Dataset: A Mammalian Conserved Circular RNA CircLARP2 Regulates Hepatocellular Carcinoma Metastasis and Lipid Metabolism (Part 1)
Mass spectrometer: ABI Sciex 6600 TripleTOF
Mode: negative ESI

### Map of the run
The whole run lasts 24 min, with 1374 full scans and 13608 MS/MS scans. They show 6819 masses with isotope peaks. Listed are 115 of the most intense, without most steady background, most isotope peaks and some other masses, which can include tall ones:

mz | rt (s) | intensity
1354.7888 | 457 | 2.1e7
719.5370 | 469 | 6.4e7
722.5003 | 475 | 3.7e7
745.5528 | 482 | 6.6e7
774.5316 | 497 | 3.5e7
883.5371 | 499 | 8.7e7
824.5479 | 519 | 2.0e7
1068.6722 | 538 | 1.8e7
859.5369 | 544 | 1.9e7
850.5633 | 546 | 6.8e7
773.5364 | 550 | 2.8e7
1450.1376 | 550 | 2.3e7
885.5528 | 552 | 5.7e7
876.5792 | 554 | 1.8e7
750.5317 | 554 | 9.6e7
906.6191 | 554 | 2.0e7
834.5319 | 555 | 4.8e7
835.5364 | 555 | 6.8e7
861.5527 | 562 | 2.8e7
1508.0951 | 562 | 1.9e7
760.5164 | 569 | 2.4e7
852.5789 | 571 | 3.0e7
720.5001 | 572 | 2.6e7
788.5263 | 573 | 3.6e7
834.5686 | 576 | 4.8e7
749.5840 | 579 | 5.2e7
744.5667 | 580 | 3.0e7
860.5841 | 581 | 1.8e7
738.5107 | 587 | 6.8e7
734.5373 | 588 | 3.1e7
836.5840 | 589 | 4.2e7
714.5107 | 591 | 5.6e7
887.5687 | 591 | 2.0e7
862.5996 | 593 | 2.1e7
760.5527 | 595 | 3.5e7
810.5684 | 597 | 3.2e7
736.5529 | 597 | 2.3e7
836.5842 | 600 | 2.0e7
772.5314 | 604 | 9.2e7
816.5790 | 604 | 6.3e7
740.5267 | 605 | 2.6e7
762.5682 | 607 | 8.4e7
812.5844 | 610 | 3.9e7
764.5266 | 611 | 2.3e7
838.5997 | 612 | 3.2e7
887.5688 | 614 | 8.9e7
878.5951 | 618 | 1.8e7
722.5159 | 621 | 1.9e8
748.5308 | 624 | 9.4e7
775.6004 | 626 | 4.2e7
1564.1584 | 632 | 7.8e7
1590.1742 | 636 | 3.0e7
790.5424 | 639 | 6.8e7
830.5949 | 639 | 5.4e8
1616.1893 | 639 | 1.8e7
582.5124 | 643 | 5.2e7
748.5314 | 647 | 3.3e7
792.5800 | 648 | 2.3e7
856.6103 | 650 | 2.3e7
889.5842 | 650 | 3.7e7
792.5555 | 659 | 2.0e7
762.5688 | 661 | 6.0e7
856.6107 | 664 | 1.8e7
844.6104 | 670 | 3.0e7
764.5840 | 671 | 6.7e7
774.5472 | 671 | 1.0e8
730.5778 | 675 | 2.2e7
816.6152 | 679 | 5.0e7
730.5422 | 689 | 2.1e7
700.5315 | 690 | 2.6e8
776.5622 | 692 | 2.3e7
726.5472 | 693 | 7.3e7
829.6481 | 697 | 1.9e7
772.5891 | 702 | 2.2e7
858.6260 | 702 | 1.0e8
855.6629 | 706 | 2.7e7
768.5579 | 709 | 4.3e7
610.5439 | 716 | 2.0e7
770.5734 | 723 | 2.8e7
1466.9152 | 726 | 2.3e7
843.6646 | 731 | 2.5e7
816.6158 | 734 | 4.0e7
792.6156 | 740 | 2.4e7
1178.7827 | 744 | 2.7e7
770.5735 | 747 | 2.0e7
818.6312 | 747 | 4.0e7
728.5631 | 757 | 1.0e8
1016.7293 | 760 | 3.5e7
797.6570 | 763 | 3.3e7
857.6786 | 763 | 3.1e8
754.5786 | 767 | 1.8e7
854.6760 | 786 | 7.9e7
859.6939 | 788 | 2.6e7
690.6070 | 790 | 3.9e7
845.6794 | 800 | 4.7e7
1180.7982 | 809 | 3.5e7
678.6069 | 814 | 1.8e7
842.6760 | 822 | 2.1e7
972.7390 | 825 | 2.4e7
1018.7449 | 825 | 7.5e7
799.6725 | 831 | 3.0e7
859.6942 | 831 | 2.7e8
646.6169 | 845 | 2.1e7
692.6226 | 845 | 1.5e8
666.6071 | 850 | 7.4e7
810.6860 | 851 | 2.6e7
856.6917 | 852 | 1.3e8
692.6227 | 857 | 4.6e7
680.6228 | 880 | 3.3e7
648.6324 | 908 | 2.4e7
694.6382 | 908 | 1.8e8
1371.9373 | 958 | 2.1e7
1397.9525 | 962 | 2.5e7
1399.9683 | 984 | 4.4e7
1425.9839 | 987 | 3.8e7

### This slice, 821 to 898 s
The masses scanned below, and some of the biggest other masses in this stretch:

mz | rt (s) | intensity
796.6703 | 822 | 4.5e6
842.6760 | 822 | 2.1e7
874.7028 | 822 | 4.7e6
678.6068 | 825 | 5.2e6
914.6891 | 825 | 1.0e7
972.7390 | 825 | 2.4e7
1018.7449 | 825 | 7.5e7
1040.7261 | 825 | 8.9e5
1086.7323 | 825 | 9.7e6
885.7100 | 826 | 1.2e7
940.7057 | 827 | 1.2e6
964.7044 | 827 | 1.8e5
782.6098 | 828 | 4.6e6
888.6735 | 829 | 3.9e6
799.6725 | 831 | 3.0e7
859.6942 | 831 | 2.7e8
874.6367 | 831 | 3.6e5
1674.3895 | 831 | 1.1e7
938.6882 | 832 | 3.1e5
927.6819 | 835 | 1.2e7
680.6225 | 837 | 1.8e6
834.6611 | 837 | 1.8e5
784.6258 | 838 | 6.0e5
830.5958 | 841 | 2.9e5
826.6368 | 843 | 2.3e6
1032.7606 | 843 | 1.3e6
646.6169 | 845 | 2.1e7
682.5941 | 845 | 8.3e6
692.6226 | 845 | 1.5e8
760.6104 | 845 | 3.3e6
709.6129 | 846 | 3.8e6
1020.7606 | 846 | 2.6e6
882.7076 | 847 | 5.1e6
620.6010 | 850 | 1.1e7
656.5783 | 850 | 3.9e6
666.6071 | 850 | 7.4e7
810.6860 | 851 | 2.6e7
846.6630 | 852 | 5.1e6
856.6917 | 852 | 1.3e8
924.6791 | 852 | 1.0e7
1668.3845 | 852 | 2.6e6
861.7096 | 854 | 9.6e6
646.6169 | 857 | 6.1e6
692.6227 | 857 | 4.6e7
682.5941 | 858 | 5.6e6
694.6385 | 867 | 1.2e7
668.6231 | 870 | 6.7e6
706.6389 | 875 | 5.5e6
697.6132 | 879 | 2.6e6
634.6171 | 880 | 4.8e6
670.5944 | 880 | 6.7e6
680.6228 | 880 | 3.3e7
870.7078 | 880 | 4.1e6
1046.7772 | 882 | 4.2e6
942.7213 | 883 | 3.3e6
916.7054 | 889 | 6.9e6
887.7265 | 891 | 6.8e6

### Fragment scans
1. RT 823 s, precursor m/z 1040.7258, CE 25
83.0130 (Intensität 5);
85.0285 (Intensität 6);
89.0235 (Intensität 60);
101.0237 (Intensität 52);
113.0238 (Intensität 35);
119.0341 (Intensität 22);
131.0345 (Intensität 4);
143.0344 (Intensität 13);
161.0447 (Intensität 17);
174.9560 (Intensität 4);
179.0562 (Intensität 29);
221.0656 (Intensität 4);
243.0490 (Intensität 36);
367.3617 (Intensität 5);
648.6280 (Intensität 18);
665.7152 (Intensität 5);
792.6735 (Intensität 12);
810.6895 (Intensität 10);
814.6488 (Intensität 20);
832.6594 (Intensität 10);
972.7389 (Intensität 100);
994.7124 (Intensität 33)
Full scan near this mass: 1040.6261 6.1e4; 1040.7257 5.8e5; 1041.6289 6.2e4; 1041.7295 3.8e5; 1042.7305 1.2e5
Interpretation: Composition C55H103NNaO15-; not identified further. Another ion of the same compound would help confirm this. (p = 0.97).
Peak assignments:
- 113.0238: C5H5O3-
- 131.0345: C5H7O4-
- 143.0344: C6H7O4-
- 179.0562: C6H11O6-
- 221.0656: C6H14NaO7-
- 243.0490: C8H12NaO7-
- 648.6280: C40H83NNaO3-

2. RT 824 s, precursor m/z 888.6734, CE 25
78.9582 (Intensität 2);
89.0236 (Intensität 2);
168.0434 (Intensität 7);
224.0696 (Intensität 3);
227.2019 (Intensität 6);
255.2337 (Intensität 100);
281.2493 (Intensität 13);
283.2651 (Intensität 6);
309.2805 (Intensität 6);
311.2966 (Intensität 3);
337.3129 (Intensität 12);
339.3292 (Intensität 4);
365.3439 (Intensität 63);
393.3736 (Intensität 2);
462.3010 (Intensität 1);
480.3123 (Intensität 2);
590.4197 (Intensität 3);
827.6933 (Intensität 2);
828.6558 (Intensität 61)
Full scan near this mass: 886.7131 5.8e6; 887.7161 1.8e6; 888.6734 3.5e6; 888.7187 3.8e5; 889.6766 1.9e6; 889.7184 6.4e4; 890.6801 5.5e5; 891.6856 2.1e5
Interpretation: The fragments point to phosphatidylcholine: PC 16:0_24:1, C48H94NO8P, [M+HCOO]-. Double-bond positions are not determined.
Peak assignments:
- 168.0434: C4H11NO4P-
- 227.2019: C14H27O2-
- 255.2337: C16H31O2-
- 281.2493: C18H33O2-
- 283.2651: C18H35O2-
- 309.2805: C20H37O2-
- 337.3129: C22H41O2-
- 365.3439: C24H45O2-

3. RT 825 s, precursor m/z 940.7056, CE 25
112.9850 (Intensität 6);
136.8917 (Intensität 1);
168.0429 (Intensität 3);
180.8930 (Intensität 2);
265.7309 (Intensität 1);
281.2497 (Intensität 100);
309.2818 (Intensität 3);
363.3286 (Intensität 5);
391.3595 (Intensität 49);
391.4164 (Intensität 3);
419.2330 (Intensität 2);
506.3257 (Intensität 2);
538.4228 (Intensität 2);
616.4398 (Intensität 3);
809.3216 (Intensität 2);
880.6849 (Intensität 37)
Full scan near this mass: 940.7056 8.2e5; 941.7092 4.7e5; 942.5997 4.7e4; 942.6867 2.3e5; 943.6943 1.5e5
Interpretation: [M+HCOO]- of PC 18:1_26:2, C52H98NO8P (rule-based lipid annotation).
Peak assignments:
- 281.2497: C18H33O2-
- 363.3286: C24H43O2-
- 391.3595: C26H47O2-
- 880.6849: C51H95NO8P-

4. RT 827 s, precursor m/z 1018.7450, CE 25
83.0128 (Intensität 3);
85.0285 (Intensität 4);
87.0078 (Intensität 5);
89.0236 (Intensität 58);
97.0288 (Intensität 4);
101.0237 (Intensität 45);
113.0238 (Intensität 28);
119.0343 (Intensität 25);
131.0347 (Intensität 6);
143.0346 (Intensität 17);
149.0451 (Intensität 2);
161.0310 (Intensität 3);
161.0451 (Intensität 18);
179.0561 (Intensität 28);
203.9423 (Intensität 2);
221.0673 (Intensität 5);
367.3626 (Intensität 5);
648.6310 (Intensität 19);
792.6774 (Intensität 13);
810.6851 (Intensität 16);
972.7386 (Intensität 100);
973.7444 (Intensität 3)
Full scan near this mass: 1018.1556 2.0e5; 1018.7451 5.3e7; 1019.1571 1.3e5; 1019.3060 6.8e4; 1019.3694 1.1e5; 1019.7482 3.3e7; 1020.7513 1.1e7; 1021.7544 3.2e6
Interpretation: Composition C55H104NO15-; not identified further. (p = 0.99). Class: Sphingolipids.
Peak assignments:
- 131.0347: C5H7O4-
- 143.0346: C6H7O4-
- 161.0451: C6H9O5-
- 179.0561: C6H11O6-
- 221.0673: C8H13O7-
- 648.6310: C42H82NO3-
- 810.6851: C48H92NO8-
- 972.7386: C54H102NO13-

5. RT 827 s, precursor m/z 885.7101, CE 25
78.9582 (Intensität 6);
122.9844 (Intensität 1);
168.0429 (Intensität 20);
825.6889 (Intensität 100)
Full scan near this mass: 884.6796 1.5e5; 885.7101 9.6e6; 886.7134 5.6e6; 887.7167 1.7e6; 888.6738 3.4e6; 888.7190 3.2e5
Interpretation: Lipid SM 44:2;O2 (C49H97N2O6P, [M+HCOO]-); chains and positions are not fixed. (p = 1.00).
Peak assignments:
- 168.0429: C4H11NO4P-
- 825.6889: C48H94N2O6P-

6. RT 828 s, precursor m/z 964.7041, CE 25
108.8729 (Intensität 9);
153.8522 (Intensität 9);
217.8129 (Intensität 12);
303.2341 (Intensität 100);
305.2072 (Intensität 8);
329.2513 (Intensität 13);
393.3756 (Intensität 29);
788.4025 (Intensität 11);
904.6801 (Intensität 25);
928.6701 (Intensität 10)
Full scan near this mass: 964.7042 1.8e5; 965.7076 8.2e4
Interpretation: The fragments point to phosphatidylcholine: PC 20:4_26:1, C54H98NO8P, [M+HCOO]-.
Peak assignments:
- 303.2341: C20H31O2-
- 393.3756: C26H49O2-

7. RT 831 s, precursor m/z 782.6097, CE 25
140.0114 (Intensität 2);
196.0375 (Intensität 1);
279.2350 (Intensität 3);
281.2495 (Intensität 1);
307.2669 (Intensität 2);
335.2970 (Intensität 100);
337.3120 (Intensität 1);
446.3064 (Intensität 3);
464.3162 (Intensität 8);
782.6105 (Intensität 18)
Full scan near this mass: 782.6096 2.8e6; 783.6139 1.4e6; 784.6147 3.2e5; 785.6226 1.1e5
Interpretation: Ion C45H85NO7P-, likely [M-H]- of C45H86NO7P; structure open. (p = 0.99). Class: Glycerophospholipids.
Peak assignments:
- 335.2970: C22H39O2-
- 464.3162: C23H47NO6P-
- 782.6105: precursor

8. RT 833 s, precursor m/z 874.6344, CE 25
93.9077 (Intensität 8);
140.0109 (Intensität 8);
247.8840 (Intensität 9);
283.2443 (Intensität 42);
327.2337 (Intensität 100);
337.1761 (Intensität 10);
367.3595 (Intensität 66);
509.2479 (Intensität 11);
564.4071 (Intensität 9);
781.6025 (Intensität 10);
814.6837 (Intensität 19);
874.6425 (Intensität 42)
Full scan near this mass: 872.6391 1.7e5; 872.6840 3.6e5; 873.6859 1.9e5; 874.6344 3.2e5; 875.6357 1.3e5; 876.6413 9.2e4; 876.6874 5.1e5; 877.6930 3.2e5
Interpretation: Level 3: PE 22:6_24:0 | C51H90NO8P | [M-H]-. Chain lengths come from the fragments; sn-positions and double-bond positions are open.
Peak assignments:
- 283.2443: C21H31-
- 327.2337: C22H31O2-
- 367.3595: C24H47O2-
- 564.4071: C36H54NO4-
- 874.6425: precursor

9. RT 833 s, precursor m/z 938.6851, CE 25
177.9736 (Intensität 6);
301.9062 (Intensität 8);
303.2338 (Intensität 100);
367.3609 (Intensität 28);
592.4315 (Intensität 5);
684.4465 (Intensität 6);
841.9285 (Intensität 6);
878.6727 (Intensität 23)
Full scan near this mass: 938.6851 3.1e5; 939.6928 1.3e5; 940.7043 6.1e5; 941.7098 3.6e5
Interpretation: Ion C53H97NO10P-, likely [M+HCOO]- of C52H96NO8P; structure open. (p = 0.98). Class: Glycerophospholipids.
Peak assignments:
- 303.2338: C20H31O2-

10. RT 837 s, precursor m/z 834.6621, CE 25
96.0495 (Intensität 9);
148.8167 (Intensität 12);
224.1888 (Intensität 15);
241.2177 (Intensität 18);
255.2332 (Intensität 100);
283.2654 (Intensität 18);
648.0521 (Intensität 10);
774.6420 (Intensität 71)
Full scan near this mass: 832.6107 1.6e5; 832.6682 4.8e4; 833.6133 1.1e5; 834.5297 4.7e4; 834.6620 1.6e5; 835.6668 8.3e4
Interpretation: Composition C46H93NO9P-; not identified further. (p = 0.99).
Peak assignments:
- 241.2177: C15H29O2-
- 255.2332: C16H31O2-
- 283.2654: C18H35O2-
- 774.6420: C44H89NO7P-

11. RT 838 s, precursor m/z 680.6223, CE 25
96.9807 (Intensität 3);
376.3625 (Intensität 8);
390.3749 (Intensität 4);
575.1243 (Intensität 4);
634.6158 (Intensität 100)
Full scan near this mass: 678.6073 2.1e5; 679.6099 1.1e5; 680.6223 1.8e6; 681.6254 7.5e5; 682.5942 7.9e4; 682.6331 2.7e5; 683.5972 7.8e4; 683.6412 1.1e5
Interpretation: Composition C42H82NO5-; not identified further. (p = 1.00).
Peak assignments:
- 390.3749: C26H48NO-
- 634.6158: C41H80NO3-

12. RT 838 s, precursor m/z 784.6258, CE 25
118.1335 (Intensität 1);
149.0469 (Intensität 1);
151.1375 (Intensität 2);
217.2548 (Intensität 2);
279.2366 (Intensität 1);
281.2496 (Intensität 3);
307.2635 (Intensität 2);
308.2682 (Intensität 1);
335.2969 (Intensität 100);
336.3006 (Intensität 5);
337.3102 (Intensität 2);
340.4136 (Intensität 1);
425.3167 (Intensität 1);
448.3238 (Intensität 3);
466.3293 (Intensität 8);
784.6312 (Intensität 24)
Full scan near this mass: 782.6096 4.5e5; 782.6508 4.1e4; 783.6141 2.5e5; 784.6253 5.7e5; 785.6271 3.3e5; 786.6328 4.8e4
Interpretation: Ion C45H87NO7P-, likely [M-H]- of C45H88NO7P; structure open. (p = 0.98). Class: Glycerophospholipids.
Peak assignments:
- 335.2969: C22H39O2-
- 784.6312: precursor

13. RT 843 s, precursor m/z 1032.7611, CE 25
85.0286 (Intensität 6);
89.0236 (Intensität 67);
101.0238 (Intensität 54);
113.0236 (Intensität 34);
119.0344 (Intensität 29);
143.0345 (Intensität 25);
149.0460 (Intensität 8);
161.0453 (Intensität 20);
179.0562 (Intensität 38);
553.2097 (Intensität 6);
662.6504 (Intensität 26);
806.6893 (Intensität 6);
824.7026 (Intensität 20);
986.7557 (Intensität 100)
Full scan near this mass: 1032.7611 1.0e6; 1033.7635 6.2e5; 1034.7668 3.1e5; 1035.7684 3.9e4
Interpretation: Composition C56H106NO15-; not identified further. (p = 0.98). Class: Sphingolipids.
Peak assignments:
- 101.0238: C4H5O3-
- 119.0344: C4H7O4-
- 143.0345: C6H7O4-
- 149.0460: C5H9O5-
- 161.0453: C6H9O5-
- 179.0562: C6H11O6-
- 806.6893: C49H92NO7-
- 824.7026: C49H94NO8-
- 986.7557: C55H104NO13-

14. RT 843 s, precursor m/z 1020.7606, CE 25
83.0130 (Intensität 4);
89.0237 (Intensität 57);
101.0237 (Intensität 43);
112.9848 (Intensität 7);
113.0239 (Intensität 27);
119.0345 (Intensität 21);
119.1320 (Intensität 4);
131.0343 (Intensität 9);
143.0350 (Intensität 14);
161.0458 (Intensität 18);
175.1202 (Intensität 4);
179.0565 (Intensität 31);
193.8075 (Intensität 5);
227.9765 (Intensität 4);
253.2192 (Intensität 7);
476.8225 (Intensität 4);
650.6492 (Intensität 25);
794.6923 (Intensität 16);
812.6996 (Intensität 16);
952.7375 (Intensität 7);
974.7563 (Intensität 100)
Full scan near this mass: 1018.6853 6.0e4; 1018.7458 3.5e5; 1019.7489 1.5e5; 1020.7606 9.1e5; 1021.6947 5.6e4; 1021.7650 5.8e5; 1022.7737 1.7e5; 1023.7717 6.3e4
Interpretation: Composition C55H106NO15-; not identified further. (p = 0.98). Class: Sphingolipids.
Peak assignments:
- 113.0239: C5H5O3-
- 119.0345: C4H7O4-
- 143.0350: C6H7O4-
- 161.0458: C6H9O5-
- 179.0565: C6H11O6-
- 650.6492: C42H84NO3-
- 794.6923: C48H92NO7-
- 812.6996: C48H94NO8-
- 974.7563: C54H104NO13-

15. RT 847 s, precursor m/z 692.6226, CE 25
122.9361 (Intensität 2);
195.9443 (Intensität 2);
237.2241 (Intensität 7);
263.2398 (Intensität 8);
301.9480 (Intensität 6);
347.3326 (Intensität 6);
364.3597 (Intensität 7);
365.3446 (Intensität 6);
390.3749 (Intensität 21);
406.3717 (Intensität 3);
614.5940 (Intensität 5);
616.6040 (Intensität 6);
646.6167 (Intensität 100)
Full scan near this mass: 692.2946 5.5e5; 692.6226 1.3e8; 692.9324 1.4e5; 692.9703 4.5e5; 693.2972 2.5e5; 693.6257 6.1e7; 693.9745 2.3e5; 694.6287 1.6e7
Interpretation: Composition C43H82NO5-; not identified further. (p = 1.00). Class: Sphingolipids.
Peak assignments:
- 237.2241: C16H29O-
- 263.2398: C18H31O-
- 347.3326: C24H43O-
- 364.3597: C24H46NO-
- 365.3446: C24H45O2-
- 390.3749: C26H48NO-
- 616.6040: C41H78NO2-
- 646.6167: C42H80NO3-

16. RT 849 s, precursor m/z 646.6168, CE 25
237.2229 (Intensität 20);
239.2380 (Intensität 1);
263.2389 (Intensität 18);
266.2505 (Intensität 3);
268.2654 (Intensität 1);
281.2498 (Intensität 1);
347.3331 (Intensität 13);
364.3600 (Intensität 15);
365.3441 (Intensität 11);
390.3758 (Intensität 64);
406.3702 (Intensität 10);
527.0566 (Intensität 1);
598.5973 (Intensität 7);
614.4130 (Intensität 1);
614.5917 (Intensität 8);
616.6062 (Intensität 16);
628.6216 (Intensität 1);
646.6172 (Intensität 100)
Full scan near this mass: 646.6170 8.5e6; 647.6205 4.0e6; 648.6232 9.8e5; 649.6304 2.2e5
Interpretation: Elutes with scan 15, and together they fit one molecule, C42H81NO3, as [M+HCOO]- there and [M-H]- here. The ion is then C42H80NO3-.
Peak assignments:
- 237.2229: C16H29O-
- 263.2389: C18H31O-
- 266.2505: C17H32NO-
- 347.3331: C24H43O-
- 364.3600: C24H46NO-
- 365.3441: C24H45O2-
- 390.3758: C26H48NO-
- 406.3702: C26H48NO2-
- 614.5917: C41H76NO2-
- 616.6062: C41H78NO2-
- 646.6172: precursor

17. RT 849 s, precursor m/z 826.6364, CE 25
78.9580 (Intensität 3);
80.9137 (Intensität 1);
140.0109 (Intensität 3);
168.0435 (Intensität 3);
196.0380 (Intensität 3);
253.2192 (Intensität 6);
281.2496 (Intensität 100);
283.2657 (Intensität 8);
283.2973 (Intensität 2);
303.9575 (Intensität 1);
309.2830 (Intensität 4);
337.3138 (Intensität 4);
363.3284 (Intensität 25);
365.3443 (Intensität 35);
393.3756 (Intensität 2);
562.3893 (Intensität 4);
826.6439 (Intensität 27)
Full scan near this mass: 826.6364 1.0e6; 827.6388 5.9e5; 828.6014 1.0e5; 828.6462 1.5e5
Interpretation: Lipid: PE 18:1_24:1 (C47H90NO8P, [M-H]-).
Peak assignments:
- 281.2496: C18H33O2-
- 283.2657: C18H35O2-
- 363.3284: C24H43O2-
- 365.3443: C24H45O2-
- 562.3893: C29H57NO7P-
- 826.6439: precursor

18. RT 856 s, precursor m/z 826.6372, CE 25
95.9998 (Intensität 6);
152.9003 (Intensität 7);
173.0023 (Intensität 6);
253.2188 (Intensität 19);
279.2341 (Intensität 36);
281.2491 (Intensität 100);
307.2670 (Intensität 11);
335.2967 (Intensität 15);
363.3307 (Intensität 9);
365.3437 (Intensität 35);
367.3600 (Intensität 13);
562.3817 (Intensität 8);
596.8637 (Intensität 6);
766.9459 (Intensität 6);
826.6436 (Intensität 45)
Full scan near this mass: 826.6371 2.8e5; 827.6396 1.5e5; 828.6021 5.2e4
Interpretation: Composition C47H89NO8P-; not identified further. (p = 1.00). Class: Glycerophospholipids.
Peak assignments:
- 173.0023: C6H6O4P-
- 253.2188: C16H29O2-
- 279.2341: C18H31O2-
- 281.2491: C18H33O2-
- 335.2967: C22H39O2-
- 365.3437: C24H45O2-
- 367.3600: C24H47O2-
- 826.6436: precursor

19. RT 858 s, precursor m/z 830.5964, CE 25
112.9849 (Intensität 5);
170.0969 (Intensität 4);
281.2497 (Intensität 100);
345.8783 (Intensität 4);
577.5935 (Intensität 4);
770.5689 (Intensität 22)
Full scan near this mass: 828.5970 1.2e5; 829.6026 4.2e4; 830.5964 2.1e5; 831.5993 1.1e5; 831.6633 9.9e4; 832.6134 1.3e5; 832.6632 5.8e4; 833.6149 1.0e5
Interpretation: Level 3: PC 18:1_18:1 | C44H84NO8P | [M+HCOO]-.
Peak assignments:
- 281.2497: C18H33O2-
- 577.5935: C39H77O2-

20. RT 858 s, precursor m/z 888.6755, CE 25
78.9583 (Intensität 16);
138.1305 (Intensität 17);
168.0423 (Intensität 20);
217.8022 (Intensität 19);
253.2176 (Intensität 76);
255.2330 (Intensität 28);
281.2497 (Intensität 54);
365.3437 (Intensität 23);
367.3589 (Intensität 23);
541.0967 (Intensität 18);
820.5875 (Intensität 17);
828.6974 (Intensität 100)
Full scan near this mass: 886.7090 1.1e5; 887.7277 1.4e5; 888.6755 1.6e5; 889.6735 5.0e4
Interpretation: Composition C49H95NO10P-; not identified further.

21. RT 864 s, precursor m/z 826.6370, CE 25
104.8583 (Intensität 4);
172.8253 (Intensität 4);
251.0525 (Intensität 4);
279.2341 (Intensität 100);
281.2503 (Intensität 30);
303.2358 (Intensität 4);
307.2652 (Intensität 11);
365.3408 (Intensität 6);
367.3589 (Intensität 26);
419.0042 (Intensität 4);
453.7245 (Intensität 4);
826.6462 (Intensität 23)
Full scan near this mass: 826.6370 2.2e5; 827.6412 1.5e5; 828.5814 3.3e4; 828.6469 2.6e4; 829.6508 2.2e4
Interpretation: Composition C47H89NO8P-; not identified further. (p = 0.99). Class: Glycerophospholipids.
Peak assignments:
- 279.2341: C18H31O2-
- 281.2503: C18H33O2-
- 307.2652: C20H35O2-
- 367.3589: C24H47O2-

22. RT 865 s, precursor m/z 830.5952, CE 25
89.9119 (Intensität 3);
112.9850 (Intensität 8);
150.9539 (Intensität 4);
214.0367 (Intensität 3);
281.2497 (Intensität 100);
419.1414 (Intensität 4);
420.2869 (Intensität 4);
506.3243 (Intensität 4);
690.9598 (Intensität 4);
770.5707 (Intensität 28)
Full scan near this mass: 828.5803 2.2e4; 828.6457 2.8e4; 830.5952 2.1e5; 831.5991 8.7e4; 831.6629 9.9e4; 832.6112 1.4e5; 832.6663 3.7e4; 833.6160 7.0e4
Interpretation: [M+HCOO]- of PC 18:1_18:1, C44H84NO8P (rule-based lipid annotation). Double-bond positions are not determined.
Peak assignments:
- 281.2497: C18H33O2-
- 770.5707: C43H81NO8P-

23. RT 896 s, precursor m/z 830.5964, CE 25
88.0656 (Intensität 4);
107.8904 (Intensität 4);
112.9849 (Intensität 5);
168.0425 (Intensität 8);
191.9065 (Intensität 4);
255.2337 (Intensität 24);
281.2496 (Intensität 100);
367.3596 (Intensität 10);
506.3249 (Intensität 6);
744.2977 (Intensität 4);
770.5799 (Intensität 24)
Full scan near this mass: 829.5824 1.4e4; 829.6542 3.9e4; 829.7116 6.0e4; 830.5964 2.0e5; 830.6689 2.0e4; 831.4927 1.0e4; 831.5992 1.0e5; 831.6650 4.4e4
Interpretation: Ion C45H85NO10P-, likely [M+HCOO]- of C44H84NO8P; structure open. (p = 0.95).
Peak assignments:
- 255.2337: C16H31O2-
- 281.2496: C18H33O2-
- 367.3596: C24H47O2-

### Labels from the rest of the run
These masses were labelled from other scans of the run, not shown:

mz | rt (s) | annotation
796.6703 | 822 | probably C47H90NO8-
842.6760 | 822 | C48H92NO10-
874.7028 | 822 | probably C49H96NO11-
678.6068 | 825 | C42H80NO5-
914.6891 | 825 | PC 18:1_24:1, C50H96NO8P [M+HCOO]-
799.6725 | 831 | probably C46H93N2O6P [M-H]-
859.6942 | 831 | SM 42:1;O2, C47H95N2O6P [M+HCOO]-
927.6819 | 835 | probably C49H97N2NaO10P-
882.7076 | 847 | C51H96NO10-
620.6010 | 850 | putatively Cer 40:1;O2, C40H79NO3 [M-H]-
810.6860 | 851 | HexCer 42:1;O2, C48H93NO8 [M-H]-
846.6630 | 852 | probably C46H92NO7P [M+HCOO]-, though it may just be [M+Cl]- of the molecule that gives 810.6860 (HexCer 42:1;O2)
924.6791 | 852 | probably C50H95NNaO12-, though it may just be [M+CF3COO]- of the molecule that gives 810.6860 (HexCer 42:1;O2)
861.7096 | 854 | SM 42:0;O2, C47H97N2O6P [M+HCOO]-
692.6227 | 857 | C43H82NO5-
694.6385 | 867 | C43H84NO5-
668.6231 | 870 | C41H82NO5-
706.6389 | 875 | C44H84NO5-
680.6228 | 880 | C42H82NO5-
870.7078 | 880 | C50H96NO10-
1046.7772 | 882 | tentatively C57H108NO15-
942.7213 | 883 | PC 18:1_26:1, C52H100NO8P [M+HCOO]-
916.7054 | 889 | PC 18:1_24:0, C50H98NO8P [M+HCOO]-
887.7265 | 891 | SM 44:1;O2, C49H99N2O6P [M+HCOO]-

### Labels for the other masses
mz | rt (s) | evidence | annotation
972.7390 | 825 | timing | probably [M-H]- of the molecule that gives 1018.7449 (C54H103NO13)
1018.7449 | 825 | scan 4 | C55H104NO15-, which with 972.7390, 1040.7261 and 1086.7323 fits [M+HCOO]- of C54H103NO13
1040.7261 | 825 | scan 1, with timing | probably [M-H+HCOONa]- of the molecule that gives 1018.7449 (C54H103NO13)
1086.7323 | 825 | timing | probably [M+HCOO+HCOONa]- of the molecule that gives 1018.7449 (C54H103NO13)
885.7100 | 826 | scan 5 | SM 44:2;O2, C49H97N2O6P [M+HCOO]-
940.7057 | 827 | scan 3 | PC 18:1_26:2, C52H98NO8P [M+HCOO]-
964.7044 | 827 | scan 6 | PC 20:4_26:1, C54H98NO8P [M+HCOO]-
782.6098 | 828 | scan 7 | probably C45H86NO7P [M-H]-
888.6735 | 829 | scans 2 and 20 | PC 16:0_24:1, C48H94NO8P [M+HCOO]-
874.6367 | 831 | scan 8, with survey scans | probably an isotope peak of 872.6391, and not the ion that its scan alone suggests
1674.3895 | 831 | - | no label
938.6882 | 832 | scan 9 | probably C52H96NO8P [M+HCOO]-
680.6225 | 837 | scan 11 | C42H82NO5-
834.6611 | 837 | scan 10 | C46H93NO9P-
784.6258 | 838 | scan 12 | probably C45H88NO7P [M-H]-
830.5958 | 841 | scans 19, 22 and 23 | PC 18:1_18:1, C44H84NO8P [M+HCOO]-
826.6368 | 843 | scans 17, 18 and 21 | PE 18:1_24:1, C47H90NO8P [M-H]-
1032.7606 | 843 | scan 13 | C56H106NO15-
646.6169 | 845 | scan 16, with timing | probably [M-H]- of the molecule that gives 692.6226 (C42H81NO3)
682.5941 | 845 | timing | probably [M+Cl]- of the molecule that gives 692.6226 (C42H81NO3)
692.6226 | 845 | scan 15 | C43H82NO5-, which with 646.6169, 682.5941, 709.6129 and 760.6104 fits [M+HCOO]- of C42H81NO3
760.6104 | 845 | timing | probably [M+HCOO+HCOONa]- of the molecule that gives 692.6226 (C42H81NO3)
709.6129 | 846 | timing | probably [M+NO3]- of the molecule that gives 692.6226 (C42H81NO3)
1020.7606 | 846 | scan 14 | C55H106NO15-
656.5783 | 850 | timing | probably [M+Cl]- of the molecule that gives 620.6010 (putatively Cer 40:1;O2)
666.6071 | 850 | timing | probably [M+HCOO]- of the molecule that gives 620.6010 (putatively Cer 40:1;O2)
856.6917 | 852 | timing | probably [M+HCOO]- of the molecule that gives 810.6860 (HexCer 42:1;O2)
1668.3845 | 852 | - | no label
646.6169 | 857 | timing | probably [M-H]- of the molecule that gives 692.6227 (C42H81NO3)
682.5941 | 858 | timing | probably [M+Cl]- of the molecule that gives 692.6227 (C42H81NO3)
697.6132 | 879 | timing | probably [M+NO3]- of the molecule that gives 680.6228 (C41H81NO3)
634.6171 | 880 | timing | probably [M-H]- of the molecule that gives 680.6228 (C41H81NO3)
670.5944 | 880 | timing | probably [M+Cl]- of the molecule that gives 680.6228 (C41H81NO3)

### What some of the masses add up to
- At 825 s, 4 masses probably come from one molecule, C54H103NO13: 1018.7449 [M+HCOO]-, 972.7390 [M-H]-, 1040.7261 [M-H+HCOONa]- and 1086.7323 [M+HCOO+HCOONa]-.
- At 845 s, 5 masses probably come from one molecule, C42H81NO3: 692.6226 [M+HCOO]-, 646.6169 [M-H]-, 682.5941 [M+Cl]-, 709.6129 [M+NO3]- and 760.6104 [M+HCOO+HCOONa]-.
- At 850 s, 3 masses probably come from one molecule, putatively Cer 40:1;O2 (C40H79NO3): 620.6010 [M-H]-, 666.6071 [M+HCOO]- and 656.5783 [M+Cl]-.
- At 851 s, 2 masses probably come from one molecule, HexCer 42:1;O2 (C48H93NO8): 810.6860 [M-H]- and 856.6917 [M+HCOO]-.
- At 857 s, 3 masses probably come from one molecule, C42H81NO3: 692.6227 [M+HCOO]-, 646.6169 [M-H]- and 682.5941 [M+Cl]-.
- At 880 s, 4 masses probably come from one molecule, C41H81NO3: 680.6228 [M+HCOO]-, 634.6171 [M-H]-, 670.5944 [M+Cl]- and 697.6132 [M+NO3]-.